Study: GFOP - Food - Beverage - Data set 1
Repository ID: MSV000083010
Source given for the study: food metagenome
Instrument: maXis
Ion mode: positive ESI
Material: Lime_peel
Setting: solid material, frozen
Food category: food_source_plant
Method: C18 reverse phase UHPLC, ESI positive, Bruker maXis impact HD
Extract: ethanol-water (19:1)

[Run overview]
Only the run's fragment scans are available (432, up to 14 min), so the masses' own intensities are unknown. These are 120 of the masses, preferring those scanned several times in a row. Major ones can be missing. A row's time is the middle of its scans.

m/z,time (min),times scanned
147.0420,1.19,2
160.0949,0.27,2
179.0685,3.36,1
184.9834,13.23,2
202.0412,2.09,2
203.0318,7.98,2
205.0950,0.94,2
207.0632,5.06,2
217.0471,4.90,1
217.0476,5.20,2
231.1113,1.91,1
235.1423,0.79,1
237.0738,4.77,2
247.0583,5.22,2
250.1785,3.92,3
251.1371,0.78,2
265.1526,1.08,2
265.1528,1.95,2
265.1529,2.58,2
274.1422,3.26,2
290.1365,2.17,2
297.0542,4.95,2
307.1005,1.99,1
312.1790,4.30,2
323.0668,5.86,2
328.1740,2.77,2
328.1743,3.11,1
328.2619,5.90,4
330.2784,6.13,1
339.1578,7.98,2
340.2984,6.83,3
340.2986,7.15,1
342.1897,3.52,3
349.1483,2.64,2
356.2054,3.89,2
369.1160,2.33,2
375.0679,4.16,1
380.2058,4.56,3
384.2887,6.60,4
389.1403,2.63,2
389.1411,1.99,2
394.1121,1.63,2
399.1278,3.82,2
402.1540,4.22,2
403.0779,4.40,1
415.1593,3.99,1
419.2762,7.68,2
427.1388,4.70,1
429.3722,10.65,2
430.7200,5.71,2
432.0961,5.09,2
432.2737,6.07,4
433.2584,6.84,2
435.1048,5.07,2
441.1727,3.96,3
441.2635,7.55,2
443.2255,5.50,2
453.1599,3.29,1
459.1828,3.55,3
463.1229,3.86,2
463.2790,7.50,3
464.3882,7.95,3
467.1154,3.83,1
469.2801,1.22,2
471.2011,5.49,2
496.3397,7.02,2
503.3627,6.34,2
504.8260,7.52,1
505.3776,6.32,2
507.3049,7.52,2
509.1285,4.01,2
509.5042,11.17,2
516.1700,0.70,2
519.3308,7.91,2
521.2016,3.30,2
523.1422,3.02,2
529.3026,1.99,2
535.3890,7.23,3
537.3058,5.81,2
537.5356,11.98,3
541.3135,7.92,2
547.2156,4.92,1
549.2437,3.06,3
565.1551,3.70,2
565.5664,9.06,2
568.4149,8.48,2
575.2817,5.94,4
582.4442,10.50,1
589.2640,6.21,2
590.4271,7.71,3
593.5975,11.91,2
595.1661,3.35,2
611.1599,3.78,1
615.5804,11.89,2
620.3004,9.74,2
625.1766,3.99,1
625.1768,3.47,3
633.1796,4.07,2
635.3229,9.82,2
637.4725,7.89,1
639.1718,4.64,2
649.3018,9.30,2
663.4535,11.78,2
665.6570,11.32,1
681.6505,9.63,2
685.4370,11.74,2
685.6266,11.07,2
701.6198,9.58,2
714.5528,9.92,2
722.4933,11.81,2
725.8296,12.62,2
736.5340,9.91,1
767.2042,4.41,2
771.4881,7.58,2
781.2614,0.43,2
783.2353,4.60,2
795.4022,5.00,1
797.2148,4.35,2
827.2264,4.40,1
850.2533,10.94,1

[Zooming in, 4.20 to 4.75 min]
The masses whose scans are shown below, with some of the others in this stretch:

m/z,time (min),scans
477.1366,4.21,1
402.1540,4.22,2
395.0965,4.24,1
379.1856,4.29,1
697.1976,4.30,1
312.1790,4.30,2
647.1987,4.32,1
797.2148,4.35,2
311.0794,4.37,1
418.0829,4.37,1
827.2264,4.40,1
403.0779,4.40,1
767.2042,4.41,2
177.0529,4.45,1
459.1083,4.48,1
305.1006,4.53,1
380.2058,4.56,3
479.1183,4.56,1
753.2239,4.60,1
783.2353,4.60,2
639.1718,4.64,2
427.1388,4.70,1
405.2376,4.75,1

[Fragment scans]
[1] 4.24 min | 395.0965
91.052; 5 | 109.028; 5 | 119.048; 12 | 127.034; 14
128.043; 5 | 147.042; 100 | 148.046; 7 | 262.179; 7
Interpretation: Tentative composition C18H19O10+.
Assigned peaks: 91.052 C7H7+ | 109.028 C6H5O2+ | 119.048 C8H7O+ | 147.042 C9H7O2+

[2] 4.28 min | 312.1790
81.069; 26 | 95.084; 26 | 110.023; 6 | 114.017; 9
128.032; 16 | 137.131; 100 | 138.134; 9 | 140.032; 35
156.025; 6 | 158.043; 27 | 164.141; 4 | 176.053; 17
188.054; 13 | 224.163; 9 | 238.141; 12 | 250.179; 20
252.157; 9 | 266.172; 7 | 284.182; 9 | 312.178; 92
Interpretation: Ion C16H26NO5+, likely [M+H]+ of C16H25NO5; structure open.
Assigned peaks: 81.069 C6H9+ | 95.084 C7H11+ | 110.023 C5H4NO2+ | 114.017 C4H4NO3+ | 128.032 C5H6NO3+ | 137.131 C10H17+ | 140.032 C6H6NO3+ | 158.043 C6H8NO4+ | 164.141 C11H18N+ | 176.053 C6H10NO5+ | 188.054 C7H10NO5+ | 224.163 C13H22NO2+ | 238.141 C13H20NO3+ | 250.179 C15H24NO2+ | 252.157 C14H22NO3+ | 266.172 C15H24NO3+ | 284.182 C15H26NO4+ | 312.178 C16H26NO5+ precursor

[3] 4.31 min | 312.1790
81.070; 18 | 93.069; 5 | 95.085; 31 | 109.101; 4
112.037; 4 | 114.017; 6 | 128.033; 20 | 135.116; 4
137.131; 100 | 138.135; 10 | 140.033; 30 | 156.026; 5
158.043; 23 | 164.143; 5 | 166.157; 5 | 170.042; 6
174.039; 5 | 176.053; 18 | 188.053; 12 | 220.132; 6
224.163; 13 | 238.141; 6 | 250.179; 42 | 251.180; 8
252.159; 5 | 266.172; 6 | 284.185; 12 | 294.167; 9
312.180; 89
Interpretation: Ion C16H26NO5+, likely [M+H]+ of C16H25NO5; structure open. A better scan would help confirm this.
Assigned peaks: 81.070 C6H9+ | 93.069 C7H9+ | 95.085 C7H11+ | 109.101 C8H13+ | 112.037 C5H6NO2+ | 114.017 C4H4NO3+ | 128.033 C5H6NO3+ | 135.116 C10H15+ | 137.131 C10H17+ | 140.033 C6H6NO3+ | 156.026 C6H6NO4+ | 158.043 C6H8NO4+ | 164.143 C11H18N+ | 166.157 C11H20N+ | 170.042 C7H8NO4+ | 174.039 C6H8NO5+ | 176.053 C6H10NO5+ | 188.053 C7H10NO5+ | 220.132 C13H18NO2+ | 224.163 C13H22NO2+ | 238.141 C13H20NO3+ | 250.179 C15H24NO2+ | 266.172 C15H24NO3+ | 284.185 C15H26NO4+ | 294.167 C16H24NO4+ | 312.180 C16H26NO5+ precursor

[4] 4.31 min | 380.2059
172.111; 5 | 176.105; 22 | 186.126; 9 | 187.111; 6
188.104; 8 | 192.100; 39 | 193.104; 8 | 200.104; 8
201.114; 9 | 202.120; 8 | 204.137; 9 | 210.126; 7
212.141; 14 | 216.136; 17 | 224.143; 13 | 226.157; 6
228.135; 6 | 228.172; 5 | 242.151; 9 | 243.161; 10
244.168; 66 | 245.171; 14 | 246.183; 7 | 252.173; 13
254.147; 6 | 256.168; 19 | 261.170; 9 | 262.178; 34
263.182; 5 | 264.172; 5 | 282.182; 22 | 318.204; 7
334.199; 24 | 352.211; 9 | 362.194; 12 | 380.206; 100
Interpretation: Ion C20H30NO6+, likely [M+H]+ of C20H29NO6; structure open.
Assigned peaks: 172.111 C12H14N+ | 176.105 C11H14NO+ | 186.126 C13H16N+ | 187.111 C13H15O+ | 188.104 C12H14NO+ | 192.100 C11H14NO2+ | 200.104 C13H14NO+ | 202.120 C13H16NO+ | 204.137 C13H18NO+ | 212.141 C15H18N+ | 216.136 C14H18NO+ | 226.157 C16H20N+ | 228.135 C15H18NO+ | 228.172 C16H22N+ | 242.151 C16H20NO+ | 244.168 C16H22NO+ | 246.183 C16H24NO+ | 252.173 C18H22N+ | 256.168 C17H22NO+ | 262.178 C16H24NO2+ | 264.172 C19H22N+ | 282.182 C19H24NO+ | 318.204 C19H28NO3+ | 334.199 C19H28NO4+ | 352.211 C19H30NO5+ | 362.194 C20H28NO5+ | 380.206 C20H30NO6+ precursor

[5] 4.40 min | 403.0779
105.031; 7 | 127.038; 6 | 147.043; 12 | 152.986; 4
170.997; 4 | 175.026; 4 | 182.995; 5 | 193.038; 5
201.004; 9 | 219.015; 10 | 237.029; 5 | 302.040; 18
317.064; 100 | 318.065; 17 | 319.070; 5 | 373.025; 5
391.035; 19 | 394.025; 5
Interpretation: Likely metal adduct ion.

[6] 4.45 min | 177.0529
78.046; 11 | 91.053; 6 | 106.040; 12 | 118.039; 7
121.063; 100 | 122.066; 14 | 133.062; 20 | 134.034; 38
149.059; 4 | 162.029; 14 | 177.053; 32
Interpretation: [M+H]+ of C10H8O3; probably herniarin, COc1ccc2ccc(=O)oc2c1 or a near isomer.
Assigned peaks: 91.053 C7H7+ | 121.063 C8H9O+ | 133.062 C9H9O+ | 149.059 C9H9O2+ | 177.053 C10H9O3+ precursor
Chance of each structure for C10H8O3 [M+H]+: herniarin, COc1ccc2ccc(=O)oc2c1, p=21% | 6-methoxycoumarin, COc1ccc2oc(=O)ccc2c1, p=7% | 6-methoxy-3-methylidene-2-benzofuran-1-one, C=C1OC(=O)c2cc(OC)ccc21, p=5% | not listed, p=67%

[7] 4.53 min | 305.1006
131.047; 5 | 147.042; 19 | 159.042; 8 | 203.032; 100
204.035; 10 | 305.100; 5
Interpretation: Likely Oxypeucedanin, CC(C)(O)C(O)COc1c2ccoc2cc2oc(=O)ccc12 (C16H16O6, [M+H]+). Class: Coumarins and derivatives.
Assigned peaks: 131.047 C9H7O+ | 147.042 C9H7O2+ | 159.042 C10H7O2+ | 203.032 C11H7O4+ (*Oc1c2ccoc2cc2oc(=O)ccc12) | 305.100 C16H17O6+ precursor
Chance of each structure for C16H16O6 [M+H]+: Oxypeucedanin, CC(C)(O)C(O)COc1c2ccoc2cc2oc(=O)ccc12, p=81% | not listed, p=19%

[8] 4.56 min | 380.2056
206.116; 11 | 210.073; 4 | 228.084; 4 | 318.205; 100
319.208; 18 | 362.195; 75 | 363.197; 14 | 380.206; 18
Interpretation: Tentative composition C20H30NO6+.
Assigned peaks: 206.116 C12H16NO2+ | 210.073 C10H12NO4+ | 228.084 C10H14NO5+ | 318.205 C19H28NO3+ | 362.195 C20H28NO5+ | 380.206 C20H30NO6+ precursor

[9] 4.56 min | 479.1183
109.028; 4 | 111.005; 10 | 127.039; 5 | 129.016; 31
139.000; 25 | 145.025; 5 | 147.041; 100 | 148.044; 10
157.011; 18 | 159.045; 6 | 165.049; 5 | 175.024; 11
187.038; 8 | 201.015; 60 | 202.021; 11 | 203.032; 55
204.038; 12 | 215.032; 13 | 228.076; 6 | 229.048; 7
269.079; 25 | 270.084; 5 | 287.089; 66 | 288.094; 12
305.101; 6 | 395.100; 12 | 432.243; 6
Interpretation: Tentative composition C22H23O12+. A better scan would help confirm this.
Assigned peaks: 109.028 C6H5O2+ | 111.005 C5H3O3+ | 127.039 C6H7O3+ | 129.016 C5H5O4+ | 147.041 C9H7O2+ | 157.011 C6H5O5+ | 175.024 C6H7O6+ | 187.038 C11H7O3+ | 203.032 C11H7O4+ | 215.032 C12H7O4+ | 229.048 C13H9O4+ | 269.079 C16H13O4+ | 287.089 C16H15O5+

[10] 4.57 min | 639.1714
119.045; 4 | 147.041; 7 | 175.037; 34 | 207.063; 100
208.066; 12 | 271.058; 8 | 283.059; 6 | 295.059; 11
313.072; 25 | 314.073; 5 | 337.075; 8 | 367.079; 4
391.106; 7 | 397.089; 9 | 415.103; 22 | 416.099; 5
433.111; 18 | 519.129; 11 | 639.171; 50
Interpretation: Tentatively COc1cc(C=CC(=O)OC2C(c3c(O)cc4oc(-c5ccc(O)cc5)cc(=O)c4c3O)OC(CO)C(O)C2O)cc(OC)c1O or a related isomer (C32H30O14, [M+H]+).
Assigned peaks: 147.041 C9H7O2+ | 175.037 C10H7O3+ | 207.063 C11H11O4+ | 271.058 C15H11O5+ | 283.059 C16H11O5+ | 295.059 C17H11O5+ | 313.072 C10H17O11+ | 337.075 C12H17O11+ | 433.111 C21H21O10+ | 639.171 C32H31O14+ precursor
Chance of each structure for C32H30O14 [M+H]+: COc1cc(C=CC(=O)OC2C(c3c(O)cc4oc(-c5ccc(O)cc5)cc(=O)c4c3O)OC(CO)C(O)C2O)cc(OC)c1O, p=35% | COc1cc(C=CC(=O)Oc2cc3oc(-c4ccc(O)cc4)cc(=O)c3c(O)c2C2OC(CO)C(O)C(O)C2O)cc(OC)c1O, p=4% | COc1cc(C=CC(=O)OCC2OC(c3c(O)cc4oc(-c5ccc(O)cc5)cc(=O)c4c3O)C(O)C(O)C2O)cc(OC)c1O (in silico), p=3% | not listed, p=58%

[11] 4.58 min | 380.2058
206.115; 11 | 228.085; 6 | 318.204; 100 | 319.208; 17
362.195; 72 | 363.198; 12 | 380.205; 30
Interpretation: Tentative composition C20H30NO6+.
Assigned peaks: 206.115 C12H16NO2+ | 228.085 C10H14NO5+ | 318.204 C19H28NO3+ | 362.195 C20H28NO5+ | 380.205 C20H30NO6+ precursor

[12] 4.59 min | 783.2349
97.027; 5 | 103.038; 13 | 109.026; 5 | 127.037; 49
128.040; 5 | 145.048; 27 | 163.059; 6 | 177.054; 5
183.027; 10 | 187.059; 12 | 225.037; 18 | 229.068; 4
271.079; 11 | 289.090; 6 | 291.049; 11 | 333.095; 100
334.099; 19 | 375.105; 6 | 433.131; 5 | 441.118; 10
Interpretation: Tentative composition C35H43O20+.
Assigned peaks: 97.027 C5H5O2+ | 103.038 C4H7O3+ | 109.026 C6H5O2+ | 127.037 C6H7O3+ | 145.048 C6H9O4+ | 163.059 C6H11O5+ | 177.054 C10H9O3+ | 183.027 C8H7O5+ | 187.059 C8H11O5+ | 225.037 C10H9O6+ | 229.068 C10H13O6+ | 271.079 C12H15O7+ | 289.090 C12H17O8+ | 291.049 C14H11O7+ | 433.131 C18H25O12+ | 441.118 C16H25O14+

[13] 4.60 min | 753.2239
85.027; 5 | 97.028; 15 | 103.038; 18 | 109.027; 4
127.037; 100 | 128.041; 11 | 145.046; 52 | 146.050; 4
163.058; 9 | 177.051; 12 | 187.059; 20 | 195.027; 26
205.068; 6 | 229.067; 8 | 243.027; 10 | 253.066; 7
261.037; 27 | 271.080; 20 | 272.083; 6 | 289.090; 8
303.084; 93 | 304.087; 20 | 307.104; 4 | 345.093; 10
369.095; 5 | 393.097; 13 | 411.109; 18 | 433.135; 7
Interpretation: Ion C34H41O19+, likely [M+H]+ of C34H40O19; structure open. Class: Flavonoids.
Assigned peaks: 85.027 C4H5O2+ | 97.028 C5H5O2+ | 103.038 C4H7O3+ | 109.027 C6H5O2+ | 127.037 C6H7O3+ | 145.046 C6H9O4+ | 163.058 C6H11O5+ | 177.051 C10H9O3+ | 187.059 C8H11O5+ | 195.027 C9H7O5+ | 205.068 C8H13O6+ | 229.067 C10H13O6+ | 243.027 C13H7O5+ | 253.066 C12H13O6+ | 261.037 C13H9O6+ | 271.080 C12H15O7+ | 289.090 C12H17O8+ | 303.084 C16H15O6+ | 345.093 C18H17O7+ | 393.097 C15H21O12+

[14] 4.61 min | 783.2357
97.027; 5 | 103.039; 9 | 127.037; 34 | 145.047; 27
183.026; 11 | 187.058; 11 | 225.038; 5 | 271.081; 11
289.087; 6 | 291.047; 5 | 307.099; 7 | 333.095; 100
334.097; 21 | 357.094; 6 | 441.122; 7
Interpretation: Tentative composition C35H43O20+.
Assigned peaks: 97.027 C5H5O2+ | 103.039 C4H7O3+ | 127.037 C6H7O3+ | 145.047 C6H9O4+ | 183.026 C8H7O5+ | 187.058 C8H11O5+ | 225.038 C10H9O6+ | 271.081 C12H15O7+ | 289.087 C12H17O8+ | 291.047 C14H11O7+ | 307.099 C12H19O9+ | 357.094 C19H17O7+ | 441.122 C16H25O14+

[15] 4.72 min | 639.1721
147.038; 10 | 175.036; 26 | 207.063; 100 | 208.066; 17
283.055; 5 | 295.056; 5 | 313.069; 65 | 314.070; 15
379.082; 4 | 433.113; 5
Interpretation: Tentatively COc1cc(C=CC(=O)OC2C(c3c(O)cc4oc(-c5ccc(O)cc5)cc(=O)c4c3O)OC(CO)C(O)C2O)cc(OC)c1O or a related isomer (C32H30O14, [M+H]+). Class: Flavonoids.
Assigned peaks: 175.036 C10H7O3+ | 207.063 C11H11O4+ | 283.055 C16H11O5+ | 295.056 C17H11O5+ | 313.069 C17H13O6+ | 379.082 C14H19O12+ | 433.113 C21H21O10+
Chance of each structure for C32H30O14 [M+H]+: COc1cc(C=CC(=O)OC2C(c3c(O)cc4oc(-c5ccc(O)cc5)cc(=O)c4c3O)OC(CO)C(O)C2O)cc(OC)c1O, p=35% | COc1cc(C=CC(=O)Oc2cc3oc(-c4ccc(O)cc4)cc(=O)c3c(O)c2C2OC(CO)C(O)C(O)C2O)cc(OC)c1O, p=4% | COc1cc(C=CC(=O)OCC2OC(c3c(O)cc4oc(-c5ccc(O)cc5)cc(=O)c4c3O)C(O)C(O)C2O)cc(OC)c1O (in silico), p=3% | not listed, p=58%

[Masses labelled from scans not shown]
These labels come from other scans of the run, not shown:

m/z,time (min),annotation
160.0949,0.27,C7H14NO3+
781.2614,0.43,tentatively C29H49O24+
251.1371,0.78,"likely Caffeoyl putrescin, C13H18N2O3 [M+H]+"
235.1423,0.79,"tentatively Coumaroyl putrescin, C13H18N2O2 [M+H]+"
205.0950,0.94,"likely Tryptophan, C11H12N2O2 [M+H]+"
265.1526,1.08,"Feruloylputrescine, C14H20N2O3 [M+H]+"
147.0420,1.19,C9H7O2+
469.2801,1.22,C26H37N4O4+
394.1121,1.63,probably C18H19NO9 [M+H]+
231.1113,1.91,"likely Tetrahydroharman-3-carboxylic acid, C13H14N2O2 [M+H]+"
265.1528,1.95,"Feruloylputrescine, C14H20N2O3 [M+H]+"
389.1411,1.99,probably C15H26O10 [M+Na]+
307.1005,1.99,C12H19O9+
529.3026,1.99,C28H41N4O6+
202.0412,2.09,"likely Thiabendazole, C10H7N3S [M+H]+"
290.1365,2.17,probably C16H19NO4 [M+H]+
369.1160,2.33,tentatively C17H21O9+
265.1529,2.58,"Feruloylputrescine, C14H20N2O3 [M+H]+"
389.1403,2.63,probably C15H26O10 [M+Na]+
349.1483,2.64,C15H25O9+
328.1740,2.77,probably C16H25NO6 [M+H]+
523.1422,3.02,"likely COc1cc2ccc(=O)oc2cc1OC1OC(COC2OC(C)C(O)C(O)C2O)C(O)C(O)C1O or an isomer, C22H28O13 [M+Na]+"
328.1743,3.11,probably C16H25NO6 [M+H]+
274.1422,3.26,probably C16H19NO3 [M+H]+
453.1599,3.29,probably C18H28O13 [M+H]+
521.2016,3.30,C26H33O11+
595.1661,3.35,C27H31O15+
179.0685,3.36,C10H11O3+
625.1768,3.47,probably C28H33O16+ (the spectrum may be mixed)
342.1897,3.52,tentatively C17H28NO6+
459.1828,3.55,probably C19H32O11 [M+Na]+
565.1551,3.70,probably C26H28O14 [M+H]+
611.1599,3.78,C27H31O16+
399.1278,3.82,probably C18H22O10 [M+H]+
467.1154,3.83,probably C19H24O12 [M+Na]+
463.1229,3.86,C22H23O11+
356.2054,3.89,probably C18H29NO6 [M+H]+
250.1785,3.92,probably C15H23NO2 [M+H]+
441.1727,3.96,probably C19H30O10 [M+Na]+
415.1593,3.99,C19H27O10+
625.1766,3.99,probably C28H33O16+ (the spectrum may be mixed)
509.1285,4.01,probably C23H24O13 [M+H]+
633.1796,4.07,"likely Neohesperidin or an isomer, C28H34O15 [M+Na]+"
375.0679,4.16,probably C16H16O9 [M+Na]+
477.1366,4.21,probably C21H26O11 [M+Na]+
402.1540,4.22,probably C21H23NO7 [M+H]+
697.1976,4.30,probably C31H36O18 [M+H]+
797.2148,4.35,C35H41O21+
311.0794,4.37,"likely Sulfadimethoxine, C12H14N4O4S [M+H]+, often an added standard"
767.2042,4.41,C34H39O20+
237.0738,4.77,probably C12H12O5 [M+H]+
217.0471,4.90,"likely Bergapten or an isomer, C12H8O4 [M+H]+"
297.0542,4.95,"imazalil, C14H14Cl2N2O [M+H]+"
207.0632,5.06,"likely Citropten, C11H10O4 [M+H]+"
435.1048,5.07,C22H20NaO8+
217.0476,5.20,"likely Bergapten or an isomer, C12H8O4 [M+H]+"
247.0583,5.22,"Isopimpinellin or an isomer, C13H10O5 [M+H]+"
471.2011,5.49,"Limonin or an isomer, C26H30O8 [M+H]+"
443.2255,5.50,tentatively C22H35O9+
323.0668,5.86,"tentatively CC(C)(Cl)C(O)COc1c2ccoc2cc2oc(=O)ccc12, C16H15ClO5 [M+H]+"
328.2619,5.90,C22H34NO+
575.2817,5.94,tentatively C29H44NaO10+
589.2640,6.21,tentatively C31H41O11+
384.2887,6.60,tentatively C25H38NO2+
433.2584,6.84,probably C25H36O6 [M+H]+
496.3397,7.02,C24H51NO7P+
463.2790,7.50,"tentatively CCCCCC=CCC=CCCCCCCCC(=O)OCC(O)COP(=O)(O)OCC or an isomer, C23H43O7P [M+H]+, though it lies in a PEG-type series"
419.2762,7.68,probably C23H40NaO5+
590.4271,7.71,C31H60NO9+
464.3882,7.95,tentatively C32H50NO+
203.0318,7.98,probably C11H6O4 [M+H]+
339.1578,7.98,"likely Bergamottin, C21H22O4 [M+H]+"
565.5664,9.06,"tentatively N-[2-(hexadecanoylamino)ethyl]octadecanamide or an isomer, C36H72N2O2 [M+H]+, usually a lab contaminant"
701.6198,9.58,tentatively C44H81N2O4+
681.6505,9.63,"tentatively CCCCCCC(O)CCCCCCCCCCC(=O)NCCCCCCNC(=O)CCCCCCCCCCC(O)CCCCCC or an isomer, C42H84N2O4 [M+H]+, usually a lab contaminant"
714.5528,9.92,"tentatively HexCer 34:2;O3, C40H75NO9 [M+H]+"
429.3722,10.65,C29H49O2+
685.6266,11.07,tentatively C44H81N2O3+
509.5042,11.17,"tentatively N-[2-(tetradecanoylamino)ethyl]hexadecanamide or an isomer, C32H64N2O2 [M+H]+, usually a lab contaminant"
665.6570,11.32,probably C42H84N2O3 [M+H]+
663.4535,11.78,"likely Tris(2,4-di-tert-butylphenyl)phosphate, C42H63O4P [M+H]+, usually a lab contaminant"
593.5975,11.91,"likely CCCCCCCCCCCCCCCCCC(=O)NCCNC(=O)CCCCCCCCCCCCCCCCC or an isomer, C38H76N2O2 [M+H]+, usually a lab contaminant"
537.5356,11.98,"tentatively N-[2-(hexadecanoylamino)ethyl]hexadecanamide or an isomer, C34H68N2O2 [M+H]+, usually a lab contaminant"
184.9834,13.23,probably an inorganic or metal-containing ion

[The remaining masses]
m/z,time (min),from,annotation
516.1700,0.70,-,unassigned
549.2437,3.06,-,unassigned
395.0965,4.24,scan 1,tentatively C18H19O10+
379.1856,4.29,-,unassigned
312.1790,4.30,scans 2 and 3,probably C16H25NO5 [M+H]+
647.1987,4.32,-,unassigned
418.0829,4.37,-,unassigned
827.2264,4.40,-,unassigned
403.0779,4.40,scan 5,probably a metal adduct ion
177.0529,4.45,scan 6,"likely herniarin or an isomer, C10H8O3 [M+H]+"
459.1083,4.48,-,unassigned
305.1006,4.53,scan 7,"likely Oxypeucedanin, C16H16O6 [M+H]+"
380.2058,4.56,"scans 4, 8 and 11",probably C20H29NO6 [M+H]+
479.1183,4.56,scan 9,tentatively C22H23O12+
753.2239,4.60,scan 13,probably C34H40O19 [M+H]+
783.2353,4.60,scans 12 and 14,tentatively C35H43O20+
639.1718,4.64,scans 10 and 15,"tentatively COc1cc(C=CC(=O)OC2C(c3c(O)cc4oc(-c5ccc(O)cc5)cc(=O)c4c3O)OC(CO)C(O)C2O)cc(OC)c1O or an isomer, C32H30O14 [M+H]+"
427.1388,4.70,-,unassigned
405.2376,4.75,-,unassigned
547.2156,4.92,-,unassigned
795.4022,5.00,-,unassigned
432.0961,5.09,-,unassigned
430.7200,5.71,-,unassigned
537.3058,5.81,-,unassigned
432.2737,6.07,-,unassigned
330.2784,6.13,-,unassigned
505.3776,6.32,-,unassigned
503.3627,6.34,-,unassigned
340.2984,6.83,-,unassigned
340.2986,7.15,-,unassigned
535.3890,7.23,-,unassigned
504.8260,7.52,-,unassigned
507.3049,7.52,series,"probably a PEG-type polymer or detergent, in a series 44.026 Da apart in neutral mass"
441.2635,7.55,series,"probably a PEG-type polymer or detergent, in a series 44.026 Da apart in neutral mass"
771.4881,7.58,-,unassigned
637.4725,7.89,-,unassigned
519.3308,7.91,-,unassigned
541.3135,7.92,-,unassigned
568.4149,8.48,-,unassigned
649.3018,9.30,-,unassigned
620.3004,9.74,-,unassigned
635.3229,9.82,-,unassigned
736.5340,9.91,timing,probably [M+Na]+ of the molecule that gives 714.5528 (tentatively HexCer 34:2;O3)
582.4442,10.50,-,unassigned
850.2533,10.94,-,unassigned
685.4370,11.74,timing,"probably [M+Na]+ of the molecule that gives 663.4535 (likely Tris(2,4-di-tert-butylphenyl)phosphate), usually a lab contaminant"
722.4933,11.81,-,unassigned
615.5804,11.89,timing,"probably [M+Na]+ of the molecule that gives 593.5975 (C38H76N2O2), usually a lab contaminant"
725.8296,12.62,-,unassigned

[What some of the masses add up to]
- At 9.92 min, 2 masses probably come from one molecule, tentatively HexCer 34:2;O3 (C40H75NO9): 714.5528 [M+H]+ and 736.5340 [M+Na]+.
- At 11.78 min, 2 masses probably come from one molecule, likely Tris(2,4-di-tert-butylphenyl)phosphate (C42H63O4P), usually a lab contaminant: 663.4535 [M+H]+ and 685.4370 [M+Na]+.
- At 11.91 min, 2 masses probably come from one molecule, likely CCCCCCCCCCCCCCCCCC(=O)NCCNC(=O)CCCCCCCCCCCCCCCCC or an isomer (C38H76N2O2), usually a lab contaminant: 593.5975 [M+H]+ and 615.5804 [M+Na]+.